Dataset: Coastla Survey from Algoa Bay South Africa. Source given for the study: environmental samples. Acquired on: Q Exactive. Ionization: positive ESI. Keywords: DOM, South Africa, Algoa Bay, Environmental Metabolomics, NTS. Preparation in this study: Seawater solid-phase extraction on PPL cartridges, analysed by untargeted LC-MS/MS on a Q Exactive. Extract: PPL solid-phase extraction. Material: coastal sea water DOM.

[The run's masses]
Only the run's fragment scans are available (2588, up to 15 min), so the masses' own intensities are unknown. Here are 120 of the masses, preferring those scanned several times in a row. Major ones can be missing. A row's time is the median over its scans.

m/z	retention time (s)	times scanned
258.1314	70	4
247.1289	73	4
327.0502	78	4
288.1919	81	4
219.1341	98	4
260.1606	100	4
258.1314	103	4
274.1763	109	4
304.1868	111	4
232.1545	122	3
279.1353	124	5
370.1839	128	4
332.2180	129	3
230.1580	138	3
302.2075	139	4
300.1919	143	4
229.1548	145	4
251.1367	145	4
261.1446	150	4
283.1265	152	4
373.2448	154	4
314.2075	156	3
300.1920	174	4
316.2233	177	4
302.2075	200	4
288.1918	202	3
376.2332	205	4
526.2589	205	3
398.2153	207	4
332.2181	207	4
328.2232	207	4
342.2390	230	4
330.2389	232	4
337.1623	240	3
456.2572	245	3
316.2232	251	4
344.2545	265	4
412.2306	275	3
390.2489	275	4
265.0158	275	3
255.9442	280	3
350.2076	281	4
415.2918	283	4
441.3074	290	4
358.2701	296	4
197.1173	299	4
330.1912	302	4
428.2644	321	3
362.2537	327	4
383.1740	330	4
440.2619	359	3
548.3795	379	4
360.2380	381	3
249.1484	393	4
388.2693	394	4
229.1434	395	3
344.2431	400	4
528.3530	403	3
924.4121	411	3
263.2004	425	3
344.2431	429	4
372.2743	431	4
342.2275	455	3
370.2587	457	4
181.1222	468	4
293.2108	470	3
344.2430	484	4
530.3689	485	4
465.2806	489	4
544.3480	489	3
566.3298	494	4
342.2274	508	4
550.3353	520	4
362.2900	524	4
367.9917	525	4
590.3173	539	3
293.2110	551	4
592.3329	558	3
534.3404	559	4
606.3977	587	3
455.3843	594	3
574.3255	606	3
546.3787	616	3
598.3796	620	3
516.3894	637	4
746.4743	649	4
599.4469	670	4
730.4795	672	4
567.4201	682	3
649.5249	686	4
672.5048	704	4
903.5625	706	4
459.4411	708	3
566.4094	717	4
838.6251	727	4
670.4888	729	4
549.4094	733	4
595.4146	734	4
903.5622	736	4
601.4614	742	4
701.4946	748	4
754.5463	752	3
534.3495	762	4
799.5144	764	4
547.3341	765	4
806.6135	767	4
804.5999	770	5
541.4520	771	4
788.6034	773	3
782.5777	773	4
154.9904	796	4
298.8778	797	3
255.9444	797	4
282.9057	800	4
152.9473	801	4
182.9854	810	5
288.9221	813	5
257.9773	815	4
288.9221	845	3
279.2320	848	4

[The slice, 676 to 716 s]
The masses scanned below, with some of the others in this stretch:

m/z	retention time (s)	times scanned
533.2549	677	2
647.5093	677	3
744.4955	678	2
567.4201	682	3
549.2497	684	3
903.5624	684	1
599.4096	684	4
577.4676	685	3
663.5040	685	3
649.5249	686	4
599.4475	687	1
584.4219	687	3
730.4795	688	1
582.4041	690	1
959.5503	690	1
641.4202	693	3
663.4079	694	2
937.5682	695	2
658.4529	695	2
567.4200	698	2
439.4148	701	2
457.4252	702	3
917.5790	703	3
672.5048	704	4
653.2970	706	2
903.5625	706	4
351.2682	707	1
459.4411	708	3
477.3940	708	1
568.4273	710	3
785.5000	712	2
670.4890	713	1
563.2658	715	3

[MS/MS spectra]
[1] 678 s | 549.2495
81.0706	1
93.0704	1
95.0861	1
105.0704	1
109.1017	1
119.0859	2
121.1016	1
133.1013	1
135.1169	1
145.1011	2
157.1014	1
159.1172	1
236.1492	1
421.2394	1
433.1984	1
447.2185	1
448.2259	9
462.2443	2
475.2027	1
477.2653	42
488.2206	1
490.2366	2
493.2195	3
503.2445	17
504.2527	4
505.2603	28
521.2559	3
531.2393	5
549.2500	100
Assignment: [M+H]+ of C33H32N4O4; a weak lead is C=Cc1c(C)c2cc3nc4c5c6nc(cc7[nH]c(cc1[nH]2)c(C)c7CC)C(C)=C6C(=O)OC5(O)C(=O)CCC4C3C or something close to it. Likely class: Tetrapyrroles and derivatives.
Ranked candidates for C33H32N4O4 [M+H]+: C=Cc1c(C)c2cc3nc4c5c6nc(cc7[nH]c(cc1[nH]2)c(C)c7CC)C(C)=C6C(=O)OC5(O)C(=O)CCC4C3C 0.35; C=CC1=C(C)c2cc3[nH]c(c4c5[nH]c(cc6nc(cc1n2)C(C)=C6CC)c(C)c5C(=O)OC4=O)C(CCC=O)C3C (in silico) 0.04; not listed 0.61
Fragment ions: m/z 549.2500 C33H33N4O4+ (precursor); m/z 531.2393 C33H31N4O3+ (H2O lost); m/z 521.2559 C32H33N4O3+ (CO lost); m/z 505.2603 C32H33N4O2+ (CO2 lost); m/z 503.2445 C32H31N4O2+ (CH2O2 lost); m/z 477.2653 C31H33N4O+ (C2O3 lost); m/z 462.2443 C32H32NO2+ (CHN3O2 lost); m/z 448.2259 C29H28N4O+•; m/z 119.0859 C9H11+

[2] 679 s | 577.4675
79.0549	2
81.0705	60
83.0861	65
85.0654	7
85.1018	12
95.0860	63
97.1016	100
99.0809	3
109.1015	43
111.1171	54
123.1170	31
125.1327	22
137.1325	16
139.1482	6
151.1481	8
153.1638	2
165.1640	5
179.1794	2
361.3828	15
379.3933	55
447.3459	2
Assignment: Likely CC(O)CCCCCCCCCCCCCCCCCCCCCC(O)CCOC1OC(CO)C(O)C(O)C1O or a close isomer (C32H64O8, [M+H]+).
Fragment ions: m/z 379.3933 C26H51O+ (C6H14O7 lost); m/z 165.1640 C12H21+; m/z 151.1481 C11H19+; m/z 139.1482 C10H19+; m/z 137.1325 C10H17+; m/z 125.1327 C9H17+; m/z 123.1170 C9H15+; m/z 111.1171 C8H15+; m/z 109.1015 C8H13+; m/z 97.1016 C7H13+; m/z 95.0860 C7H11+; m/z 85.1018 C6H13+; m/z 85.0654 C5H9O+; m/z 83.0861 C6H11+; m/z 81.0705 C6H9+

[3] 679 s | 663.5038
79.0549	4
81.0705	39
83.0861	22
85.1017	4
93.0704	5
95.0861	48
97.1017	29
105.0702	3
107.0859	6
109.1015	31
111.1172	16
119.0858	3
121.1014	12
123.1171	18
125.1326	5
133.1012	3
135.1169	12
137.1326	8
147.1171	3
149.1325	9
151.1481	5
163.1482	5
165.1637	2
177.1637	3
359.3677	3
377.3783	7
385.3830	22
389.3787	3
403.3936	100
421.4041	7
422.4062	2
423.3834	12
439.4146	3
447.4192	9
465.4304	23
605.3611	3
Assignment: Ion C36H71O10+, likely [M+H]+ of C36H70O10; structure open.
Fragment ions: m/z 465.4304 C30H57O3+ (C6H14O7 lost); m/z 423.3834 C27H51O3+; m/z 421.4041 C28H53O2+; m/z 377.3783 C26H49O+; m/z 163.1482 C12H19+; m/z 151.1481 C11H19+; m/z 149.1325 C11H17+; m/z 137.1326 C10H17+; m/z 135.1169 C10H15+; m/z 125.1326 C9H17+; m/z 123.1171 C9H15+; m/z 121.1014 C9H13+; m/z 111.1172 C8H15+; m/z 109.1015 C8H13+; m/z 107.0859 C8H11+; m/z 97.1017 C7H13+; m/z 95.0861 C7H11+; m/z 93.0704 C7H9+; m/z 83.0861 C6H11+; m/z 81.0705 C6H9+; m/z 79.0549 C6H7+

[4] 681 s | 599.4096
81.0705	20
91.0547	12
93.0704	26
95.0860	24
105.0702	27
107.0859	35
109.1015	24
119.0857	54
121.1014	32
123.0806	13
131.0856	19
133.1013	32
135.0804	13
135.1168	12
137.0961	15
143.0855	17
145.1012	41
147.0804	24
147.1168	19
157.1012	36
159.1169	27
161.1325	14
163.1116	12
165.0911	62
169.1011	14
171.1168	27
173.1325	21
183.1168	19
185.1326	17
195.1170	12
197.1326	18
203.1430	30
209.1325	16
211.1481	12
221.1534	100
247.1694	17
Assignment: Ion formula probably C40H55O4+.
Fragment ions: m/z 247.1694 C16H23O2+; m/z 221.1534 C14H21O2+; m/z 211.1481 C16H19+; m/z 209.1325 C16H17+; m/z 203.1430 C14H19O+; m/z 197.1326 C15H17+; m/z 195.1170 C15H15+; m/z 185.1326 C14H17+; m/z 183.1168 C14H15+; m/z 173.1325 C13H17+; m/z 171.1168 C13H15+; m/z 169.1011 C13H13+; m/z 165.0911 C10H13O2+; m/z 163.1116 C11H15O+; m/z 161.1325 C12H17+; m/z 159.1169 C12H15+; m/z 157.1012 C12H13+; m/z 147.1168 C11H15+; m/z 147.0804 C10H11O+; m/z 145.1012 C11H13+; m/z 143.0855 C11H11+; m/z 137.0961 C9H13O+; m/z 135.1168 C10H15+; m/z 135.0804 C9H11O+; m/z 133.1013 C10H13+; m/z 131.0856 C10H11+; m/z 123.0806 C8H11O+; m/z 121.1014 C9H13+; m/z 119.0857 C9H11+; m/z 109.1015 C8H13+; m/z 107.0859 C8H11+; m/z 105.0702 C8H9+; m/z 95.0860 C7H11+; m/z 93.0704 C7H9+; m/z 91.0547 C7H7+; m/z 81.0705 C6H9+

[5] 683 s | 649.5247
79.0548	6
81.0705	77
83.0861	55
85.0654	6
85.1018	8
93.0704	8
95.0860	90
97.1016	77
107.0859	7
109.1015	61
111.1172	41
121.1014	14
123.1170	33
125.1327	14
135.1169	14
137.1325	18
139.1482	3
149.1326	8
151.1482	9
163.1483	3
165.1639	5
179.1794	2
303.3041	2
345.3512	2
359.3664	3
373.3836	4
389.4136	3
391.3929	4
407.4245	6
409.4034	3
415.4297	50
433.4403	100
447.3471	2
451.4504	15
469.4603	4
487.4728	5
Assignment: Ion formula C36H73O9+; adduct and structure open. Likely class: Fatty Acyls.
Fragment ions: m/z 487.4728 C30H63O4+ (C6H10O5 lost); m/z 451.4504 C30H59O2+ (C6H14O7 lost); m/z 407.4245 C28H55O+; m/z 165.1639 C12H21+; m/z 151.1482 C11H19+; m/z 149.1326 C11H17+; m/z 137.1325 C10H17+; m/z 135.1169 C10H15+; m/z 125.1327 C9H17+; m/z 123.1170 C9H15+; m/z 121.1014 C9H13+; m/z 111.1172 C8H15+; m/z 109.1015 C8H13+; m/z 107.0859 C8H11+; m/z 97.1016 C7H13+; m/z 95.0860 C7H11+; m/z 93.0704 C7H9+; m/z 85.1018 C6H13+; m/z 85.0654 C5H9O+; m/z 83.0861 C6H11+; m/z 81.0705 C6H9+; m/z 79.0548 C6H7+

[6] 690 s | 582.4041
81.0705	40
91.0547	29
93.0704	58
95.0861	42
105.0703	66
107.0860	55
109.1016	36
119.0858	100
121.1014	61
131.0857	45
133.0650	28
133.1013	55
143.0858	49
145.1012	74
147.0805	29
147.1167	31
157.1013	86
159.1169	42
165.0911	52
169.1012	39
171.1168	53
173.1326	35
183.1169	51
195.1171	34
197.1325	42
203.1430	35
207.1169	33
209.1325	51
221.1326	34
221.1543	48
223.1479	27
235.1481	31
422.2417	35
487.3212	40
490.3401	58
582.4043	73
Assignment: By mass alone: 173.1326 C13H17+, 171.1168 C13H15+, 169.1012 C13H13+, 159.1169 C12H15+, 157.1013 C12H13+, 147.1167 C11H15+, 145.1012 C11H13+, 143.0858 C11H11+, 133.1013 C10H13+, 131.0857 C10H11+, 121.1014 C9H13+, 119.0858 C9H11+, 109.1016 C8H13+, 107.0860 C8H11+, 105.0703 C8H9+, 95.0861 C7H11+, 93.0704 C7H9+, 91.0547 C7H7+, 81.0705 C6H9+.

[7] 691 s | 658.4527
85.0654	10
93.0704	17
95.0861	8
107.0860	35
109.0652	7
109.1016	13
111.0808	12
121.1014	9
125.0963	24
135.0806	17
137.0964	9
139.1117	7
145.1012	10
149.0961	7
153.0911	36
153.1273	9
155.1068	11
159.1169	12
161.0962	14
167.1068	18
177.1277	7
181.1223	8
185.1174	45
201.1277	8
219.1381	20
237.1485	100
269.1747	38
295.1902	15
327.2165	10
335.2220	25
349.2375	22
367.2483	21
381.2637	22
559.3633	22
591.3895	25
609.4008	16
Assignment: [M+NH4]+ of C35H60O10; a weak lead is CCC1(C2OC(C3OC(O)C(C)CC3C)CC2C)CCC(C2(C)CCC3(CC(O)C(C)C(C(C)C(OC)C(C)C(=O)O)O3)O2)O1 or something close to it.
Fragment ions: m/z 609.4008 C34H57O9+; m/z 591.3895 C34H55O8+; m/z 559.3633 C33H51O7+; m/z 381.2637 C22H37O5+; m/z 367.2483 C21H35O5+; m/z 349.2375 C21H33O4+; m/z 335.2220 C20H31O4+; m/z 327.2165 C18H31O5+; m/z 295.1902 C17H27O4+; m/z 269.1747 C15H25O4+; m/z 237.1485 C14H21O3+; m/z 219.1381 C14H19O2+; m/z 201.1277 C14H17O+; m/z 185.1174 C10H17O3+; m/z 181.1223 C11H17O2+; m/z 177.1277 C12H17O+; m/z 167.1068 C10H15O2+; m/z 161.0962 C11H13O+; m/z 159.1169 C12H15+; m/z 155.1068 C9H15O2+; m/z 153.1273 C10H17O+; m/z 153.0911 C9H13O2+; m/z 149.0961 C10H13O+; m/z 145.1012 C11H13+; m/z 139.1117 C9H15O+; m/z 137.0964 C9H13O+; m/z 135.0806 C9H11O+; m/z 125.0963 C8H13O+; m/z 121.1014 C9H13+; m/z 111.0808 C7H11O+; m/z 109.1016 C8H13+; m/z 109.0652 C7H9O+; m/z 107.0860 C8H11+; m/z 95.0861 C7H11+; m/z 93.0704 C7H9+; m/z 85.0654 C5H9O+

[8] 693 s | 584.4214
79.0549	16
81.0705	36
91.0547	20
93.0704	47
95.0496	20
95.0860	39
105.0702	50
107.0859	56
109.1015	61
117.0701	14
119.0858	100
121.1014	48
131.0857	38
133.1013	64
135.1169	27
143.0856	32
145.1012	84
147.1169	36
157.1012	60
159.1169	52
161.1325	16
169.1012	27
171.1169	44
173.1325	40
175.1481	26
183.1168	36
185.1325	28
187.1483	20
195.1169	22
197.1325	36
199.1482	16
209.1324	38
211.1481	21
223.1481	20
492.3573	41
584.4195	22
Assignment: By mass alone: 173.1325 C13H17+, 171.1169 C13H15+, 169.1012 C13H13+, 161.1325 C12H17+, 159.1169 C12H15+, 157.1012 C12H13+, 147.1169 C11H15+, 145.1012 C11H13+, 143.0856 C11H11+, 135.1169 C10H15+, 133.1013 C10H13+, 131.0857 C10H11+, 121.1014 C9H13+, 119.0858 C9H11+, 117.0701 C9H9+, 109.1015 C8H13+, 107.0859 C8H11+, 105.0702 C8H9+, 95.0860 C7H11+, 95.0496 C6H7O+, 93.0704 C7H9+, 91.0547 C7H7+, 81.0705 C6H9+, 79.0549 C6H7+. Tentative formulas, best first: C38H54N3O2+, score 0.32.

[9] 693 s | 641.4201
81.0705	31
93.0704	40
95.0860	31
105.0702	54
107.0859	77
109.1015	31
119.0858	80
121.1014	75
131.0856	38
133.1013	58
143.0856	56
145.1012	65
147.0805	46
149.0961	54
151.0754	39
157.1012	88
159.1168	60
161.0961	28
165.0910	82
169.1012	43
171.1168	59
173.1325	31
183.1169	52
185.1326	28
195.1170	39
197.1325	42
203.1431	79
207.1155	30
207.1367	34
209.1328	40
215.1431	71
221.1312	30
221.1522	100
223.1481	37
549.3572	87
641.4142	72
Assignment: By mass alone: 173.1325 C13H17+, 171.1168 C13H15+, 169.1012 C13H13+, 159.1168 C12H15+, 157.1012 C12H13+, 149.0961 C10H13O+, 145.1012 C11H13+, 143.0856 C11H11+, 133.1013 C10H13+, 131.0856 C10H11+, 121.1014 C9H13+, 119.0858 C9H11+, 109.1015 C8H13+, 107.0859 C8H11+, 105.0702 C8H9+, 95.0860 C7H11+, 93.0704 C7H9+, 81.0705 C6H9+.

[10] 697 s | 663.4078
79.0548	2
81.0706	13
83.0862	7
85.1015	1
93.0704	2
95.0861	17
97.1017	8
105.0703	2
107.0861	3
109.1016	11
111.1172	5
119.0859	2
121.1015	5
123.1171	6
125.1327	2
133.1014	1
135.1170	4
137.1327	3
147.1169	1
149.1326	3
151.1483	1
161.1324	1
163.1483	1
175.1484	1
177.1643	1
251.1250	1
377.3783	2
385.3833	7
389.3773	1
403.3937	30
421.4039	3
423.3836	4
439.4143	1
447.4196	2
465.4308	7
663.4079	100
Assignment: Comes out with scan 7, and the two masses fit one molecule, C35H60O10, as [M+NH4]+ there and [M+Na]+ here. The ion is then C35H60NaO10+.
Fragment ions: m/z 663.4079 C35H60NaO10+ (precursor); m/z 465.4308 C30H57O3+ (C5H3NaO7 lost); m/z 423.3836 C27H51O3+; m/z 403.3937 C28H51O+; m/z 385.3833 C28H49+; m/z 377.3783 C26H49O+; m/z 251.1250 C12H20NaO4+; m/z 177.1643 C13H21+; m/z 163.1483 C12H19+; m/z 161.1324 C12H17+; m/z 151.1483 C11H19+; m/z 149.1326 C11H17+; m/z 147.1169 C11H15+; m/z 137.1327 C10H17+; m/z 135.1170 C10H15+; m/z 133.1014 C10H13+; m/z 125.1327 C9H17+; m/z 123.1171 C9H15+; m/z 121.1015 C9H13+; m/z 119.0859 C9H11+; m/z 111.1172 C8H15+; m/z 109.1016 C8H13+; m/z 107.0861 C8H11+; m/z 105.0703 C8H9+; m/z 97.1017 C7H13+; m/z 95.0861 C7H11+; m/z 93.0704 C7H9+; m/z 85.1015 C6H13+; m/z 83.0862 C6H11+; m/z 81.0706 C6H9+; m/z 79.0548 C6H7+

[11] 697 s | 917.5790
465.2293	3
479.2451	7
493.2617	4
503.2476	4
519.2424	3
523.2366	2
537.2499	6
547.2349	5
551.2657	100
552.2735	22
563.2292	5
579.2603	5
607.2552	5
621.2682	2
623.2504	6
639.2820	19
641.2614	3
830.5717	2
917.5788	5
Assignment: Ion formula probably C56H77N4O7+.
Ranked candidates for C56H76N4O7 [M+H]+: C=Cc1c(C)c2cc3nc(c4c5nc(cc6[nH]c(cc1[nH]2)c(C)c6CC)C(C)=C5C(=O)OC4(OC)C(=O)OC)C(CCC(=O)OCC=C(C)CCCC(C)CCCC(C)CCCC(C)C)C3C 0.15; C=Cc1c2[nH]c(c1C)C=C1N=C(C(=C(O)C(=O)OC)C3=NC(=CC4=NC(=C2)C(C)=C4CC)C(C)=C3C(=O)OC)C(CCC(=O)OCC=C(C)CCCC(C)CCCC(C)CCCC(C)C)C1C 0.06; not listed 0.79
Fragment ions: m/z 917.5788 C56H77N4O7+ (precursor); m/z 639.2820 C36H39N4O7+; m/z 623.2504 C35H35N4O7+; m/z 607.2552 C35H35N4O6+; m/z 579.2603 C34H35N4O5+; m/z 563.2292 C33H31N4O5+; m/z 551.2657 C33H35N4O4+; m/z 547.2349 C33H31N4O4+; m/z 537.2499 C32H33N4O4+

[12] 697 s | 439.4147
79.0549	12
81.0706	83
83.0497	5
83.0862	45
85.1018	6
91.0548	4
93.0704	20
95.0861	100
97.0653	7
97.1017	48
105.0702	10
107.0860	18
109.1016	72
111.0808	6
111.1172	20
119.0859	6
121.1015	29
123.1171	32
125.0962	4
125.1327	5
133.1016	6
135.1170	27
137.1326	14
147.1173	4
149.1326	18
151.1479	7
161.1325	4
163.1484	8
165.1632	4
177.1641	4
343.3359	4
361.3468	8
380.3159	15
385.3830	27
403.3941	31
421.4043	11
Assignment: Ion formula C28H55O3+; adduct and structure open.
Fragment ions: m/z 421.4043 C28H53O2+ (H2O lost); m/z 403.3941 C28H51O+ (2 H2O lost); m/z 385.3830 C28H49+ (3 H2O lost); m/z 361.3468 C25H45O+; m/z 343.3359 C25H43+; m/z 177.1641 C13H21+; m/z 165.1632 C12H21+; m/z 163.1484 C12H19+; m/z 161.1325 C12H17+; m/z 151.1479 C11H19+; m/z 149.1326 C11H17+; m/z 147.1173 C11H15+; m/z 137.1326 C10H17+; m/z 135.1170 C10H15+; m/z 133.1016 C10H13+; m/z 125.1327 C9H17+; m/z 123.1171 C9H15+; m/z 121.1015 C9H13+; m/z 119.0859 C9H11+; m/z 111.1172 C8H15+; m/z 111.0808 C7H11O+; m/z 109.1016 C8H13+; m/z 107.0860 C8H11+; m/z 105.0702 C8H9+; m/z 97.1017 C7H13+; m/z 97.0653 C6H9O+; m/z 95.0861 C7H11+; m/z 93.0704 C7H9+; m/z 91.0548 C7H7+; m/z 85.1018 C6H13+; m/z 83.0862 C6H11+; m/z 83.0497 C5H7O+; m/z 81.0706 C6H9+; m/z 79.0549 C6H7+

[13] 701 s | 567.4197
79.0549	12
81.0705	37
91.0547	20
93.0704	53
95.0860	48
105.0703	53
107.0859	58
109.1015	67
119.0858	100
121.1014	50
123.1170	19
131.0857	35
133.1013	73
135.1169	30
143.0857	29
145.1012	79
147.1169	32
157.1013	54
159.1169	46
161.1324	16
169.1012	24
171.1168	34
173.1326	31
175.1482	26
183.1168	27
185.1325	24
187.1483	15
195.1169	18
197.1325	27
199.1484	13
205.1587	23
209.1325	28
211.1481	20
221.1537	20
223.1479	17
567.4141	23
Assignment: Ion formula C40H55O2+; adduct and structure open. Likely class: Prenol lipids.
Fragment ions: m/z 567.4141 C40H55O2+ (precursor); m/z 223.1479 C17H19+; m/z 221.1537 C14H21O2+; m/z 211.1481 C16H19+; m/z 209.1325 C16H17+; m/z 205.1587 C14H21O+; m/z 199.1484 C15H19+; m/z 197.1325 C15H17+; m/z 195.1169 C15H15+; m/z 187.1483 C14H19+; m/z 185.1325 C14H17+; m/z 183.1168 C14H15+; m/z 175.1482 C13H19+; m/z 173.1326 C13H17+; m/z 171.1168 C13H15+; m/z 169.1012 C13H13+; m/z 161.1324 C12H17+; m/z 159.1169 C12H15+; m/z 157.1013 C12H13+; m/z 147.1169 C11H15+; m/z 145.1012 C11H13+; m/z 143.0857 C11H11+; m/z 135.1169 C10H15+; m/z 133.1013 C10H13+; m/z 131.0857 C10H11+; m/z 123.1170 C9H15+; m/z 121.1014 C9H13+; m/z 119.0858 C9H11+; m/z 109.1015 C8H13+; m/z 107.0859 C8H11+; m/z 105.0703 C8H9+; m/z 95.0860 C7H11+; m/z 93.0704 C7H9+; m/z 91.0547 C7H7+; m/z 81.0705 C6H9+; m/z 79.0549 C6H7+

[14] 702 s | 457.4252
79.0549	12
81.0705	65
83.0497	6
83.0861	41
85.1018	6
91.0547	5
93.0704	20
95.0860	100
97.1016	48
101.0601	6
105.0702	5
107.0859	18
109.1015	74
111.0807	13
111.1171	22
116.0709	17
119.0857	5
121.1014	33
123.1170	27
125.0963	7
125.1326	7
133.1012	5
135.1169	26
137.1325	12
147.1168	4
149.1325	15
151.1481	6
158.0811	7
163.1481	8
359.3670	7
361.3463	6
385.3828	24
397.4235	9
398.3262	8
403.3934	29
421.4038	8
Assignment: Ion C28H57O4+, likely [M+H]+ of C28H56O4; structure open.
Ranked candidates for C28H56O4 [M+H]+: 2-[1,2,2-tris(2-hydroxyethyl)cycloicosyl]ethanol, OCCC1(CCO)CCCCCCCCCCCCCCCCCCC1(CCO)CCO 0.12; [1,2,2-tris(hydroxymethyl)cyclotetracosyl]methanol, OCC1(CO)CCCCCCCCCCCCCCCCCCCCCCC1(CO)CO 0.04; not listed 0.84
Fragment ions: m/z 421.4038 C28H53O2+ (2 H2O lost); m/z 403.3934 C28H51O+ (3 H2O lost); m/z 385.3828 C28H49+; m/z 361.3463 C25H45O+; m/z 359.3670 C26H47+; m/z 163.1481 C12H19+; m/z 151.1481 C11H19+; m/z 149.1325 C11H17+; m/z 147.1168 C11H15+; m/z 137.1325 C10H17+; m/z 135.1169 C10H15+; m/z 133.1012 C10H13+; m/z 125.1326 C9H17+; m/z 125.0963 C8H13O+; m/z 123.1170 C9H15+; m/z 121.1014 C9H13+; m/z 119.0857 C9H11+; m/z 111.1171 C8H15+; m/z 111.0807 C7H11O+; m/z 109.1015 C8H13+; m/z 107.0859 C8H11+; m/z 105.0702 C8H9+; m/z 101.0601 C5H9O2+; m/z 97.1016 C7H13+; m/z 95.0860 C7H11+; m/z 93.0704 C7H9+; m/z 91.0547 C7H7+; m/z 85.1018 C6H13+; m/z 83.0861 C6H11+; m/z 83.0497 C5H7O+; m/z 81.0705 C6H9+; m/z 79.0549 C6H7+

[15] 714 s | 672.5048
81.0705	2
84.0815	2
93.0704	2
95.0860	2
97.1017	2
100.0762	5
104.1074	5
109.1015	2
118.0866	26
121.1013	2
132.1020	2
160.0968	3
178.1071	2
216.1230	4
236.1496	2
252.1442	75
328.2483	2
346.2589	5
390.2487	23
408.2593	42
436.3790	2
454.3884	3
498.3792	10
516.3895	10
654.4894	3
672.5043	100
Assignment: Tentative formulas, best first: C37H70NO9+, score 0.76. If C37H70NO9+: fragment formulas: 516.3895 C28H54NO7+, 498.3792 C28H52NO6+, 454.3884 C27H52NO4+, 408.2593 C19H38NO8+, 390.2487 C19H36NO7+, 346.2589 C18H36NO5+, 252.1442 C10H22NO6+, 216.1230 C10H18NO4+.

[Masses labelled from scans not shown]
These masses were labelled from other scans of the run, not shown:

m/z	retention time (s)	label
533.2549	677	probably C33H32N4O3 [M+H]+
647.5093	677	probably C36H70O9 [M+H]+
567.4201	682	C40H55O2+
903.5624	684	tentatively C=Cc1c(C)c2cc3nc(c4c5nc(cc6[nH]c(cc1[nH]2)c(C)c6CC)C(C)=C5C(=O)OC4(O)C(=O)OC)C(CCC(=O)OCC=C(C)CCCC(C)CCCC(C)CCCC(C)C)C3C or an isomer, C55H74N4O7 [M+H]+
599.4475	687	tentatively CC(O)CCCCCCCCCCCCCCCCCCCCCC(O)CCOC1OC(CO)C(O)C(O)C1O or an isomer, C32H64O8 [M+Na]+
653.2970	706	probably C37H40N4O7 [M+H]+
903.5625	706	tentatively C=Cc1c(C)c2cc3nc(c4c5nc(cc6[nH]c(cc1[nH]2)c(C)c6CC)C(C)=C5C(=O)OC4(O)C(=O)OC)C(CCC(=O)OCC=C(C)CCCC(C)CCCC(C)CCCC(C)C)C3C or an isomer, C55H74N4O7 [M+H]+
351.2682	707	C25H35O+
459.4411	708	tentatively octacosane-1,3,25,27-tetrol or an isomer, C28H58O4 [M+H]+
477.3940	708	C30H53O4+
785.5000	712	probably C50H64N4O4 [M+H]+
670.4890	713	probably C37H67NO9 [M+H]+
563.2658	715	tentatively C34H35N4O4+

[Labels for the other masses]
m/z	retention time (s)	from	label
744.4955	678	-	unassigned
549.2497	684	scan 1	tentatively C=Cc1c(C)c2cc3nc4c5c6nc(cc7[nH]c(cc1[nH]2)c(C)c7CC)C(C)=C6C(=O)OC5(O)C(=O)CCC4C3C or an isomer, C33H32N4O4 [M+H]+
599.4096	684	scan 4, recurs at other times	tentatively C40H55O4+ (perhaps background, or a peak's tail)
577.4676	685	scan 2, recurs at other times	likely CC(O)CCCCCCCCCCCCCCCCCCCCCC(O)CCOC1OC(CO)C(O)C(O)C1O or an isomer, C32H64O8 [M+H]+ (perhaps background, or a peak's tail)
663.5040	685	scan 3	probably C36H70O10 [M+H]+
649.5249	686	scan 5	C36H73O9+
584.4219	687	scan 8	unassigned
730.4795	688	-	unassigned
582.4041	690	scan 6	unassigned
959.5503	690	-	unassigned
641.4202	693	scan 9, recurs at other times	unassigned (perhaps background, or a peak's tail)
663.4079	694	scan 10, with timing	probably [M+Na]+ of the molecule that gives 658.4529 (C35H60O10)
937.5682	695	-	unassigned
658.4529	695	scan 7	tentatively CCC1(C2OC(C3OC(O)C(C)CC3C)CC2C)CCC(C2(C)CCC3(CC(O)C(C)C(C(C)C(OC)C(C)C(=O)O)O3)O2)O1 or an isomer, C35H60O10 [M+NH4]+
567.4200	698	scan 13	C40H55O2+
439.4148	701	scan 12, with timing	probably [M+H-H2O]+ of the molecule that gives 457.4252 (C28H56O4)
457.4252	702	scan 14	probably C28H56O4 [M+H]+
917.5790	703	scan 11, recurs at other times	tentatively C56H77N4O7+ (perhaps background, or a peak's tail)
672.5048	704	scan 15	unassigned
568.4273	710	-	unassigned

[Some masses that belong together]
- At 695 s, 2 masses probably come from one molecule, tentatively CCC1(C2OC(C3OC(O)C(C)CC3C)CC2C)CCC(C2(C)CCC3(CC(O)C(C)C(C(C)C(OC)C(C)C(=O)O)O3)O2)O1 or an isomer (C35H60O10): 658.4529 [M+NH4]+ and 663.4079 [M+Na]+.
- At 702 s, 2 masses probably come from one molecule, C28H56O4: 457.4252 [M+H]+ and 439.4148 [M+H-H2O]+.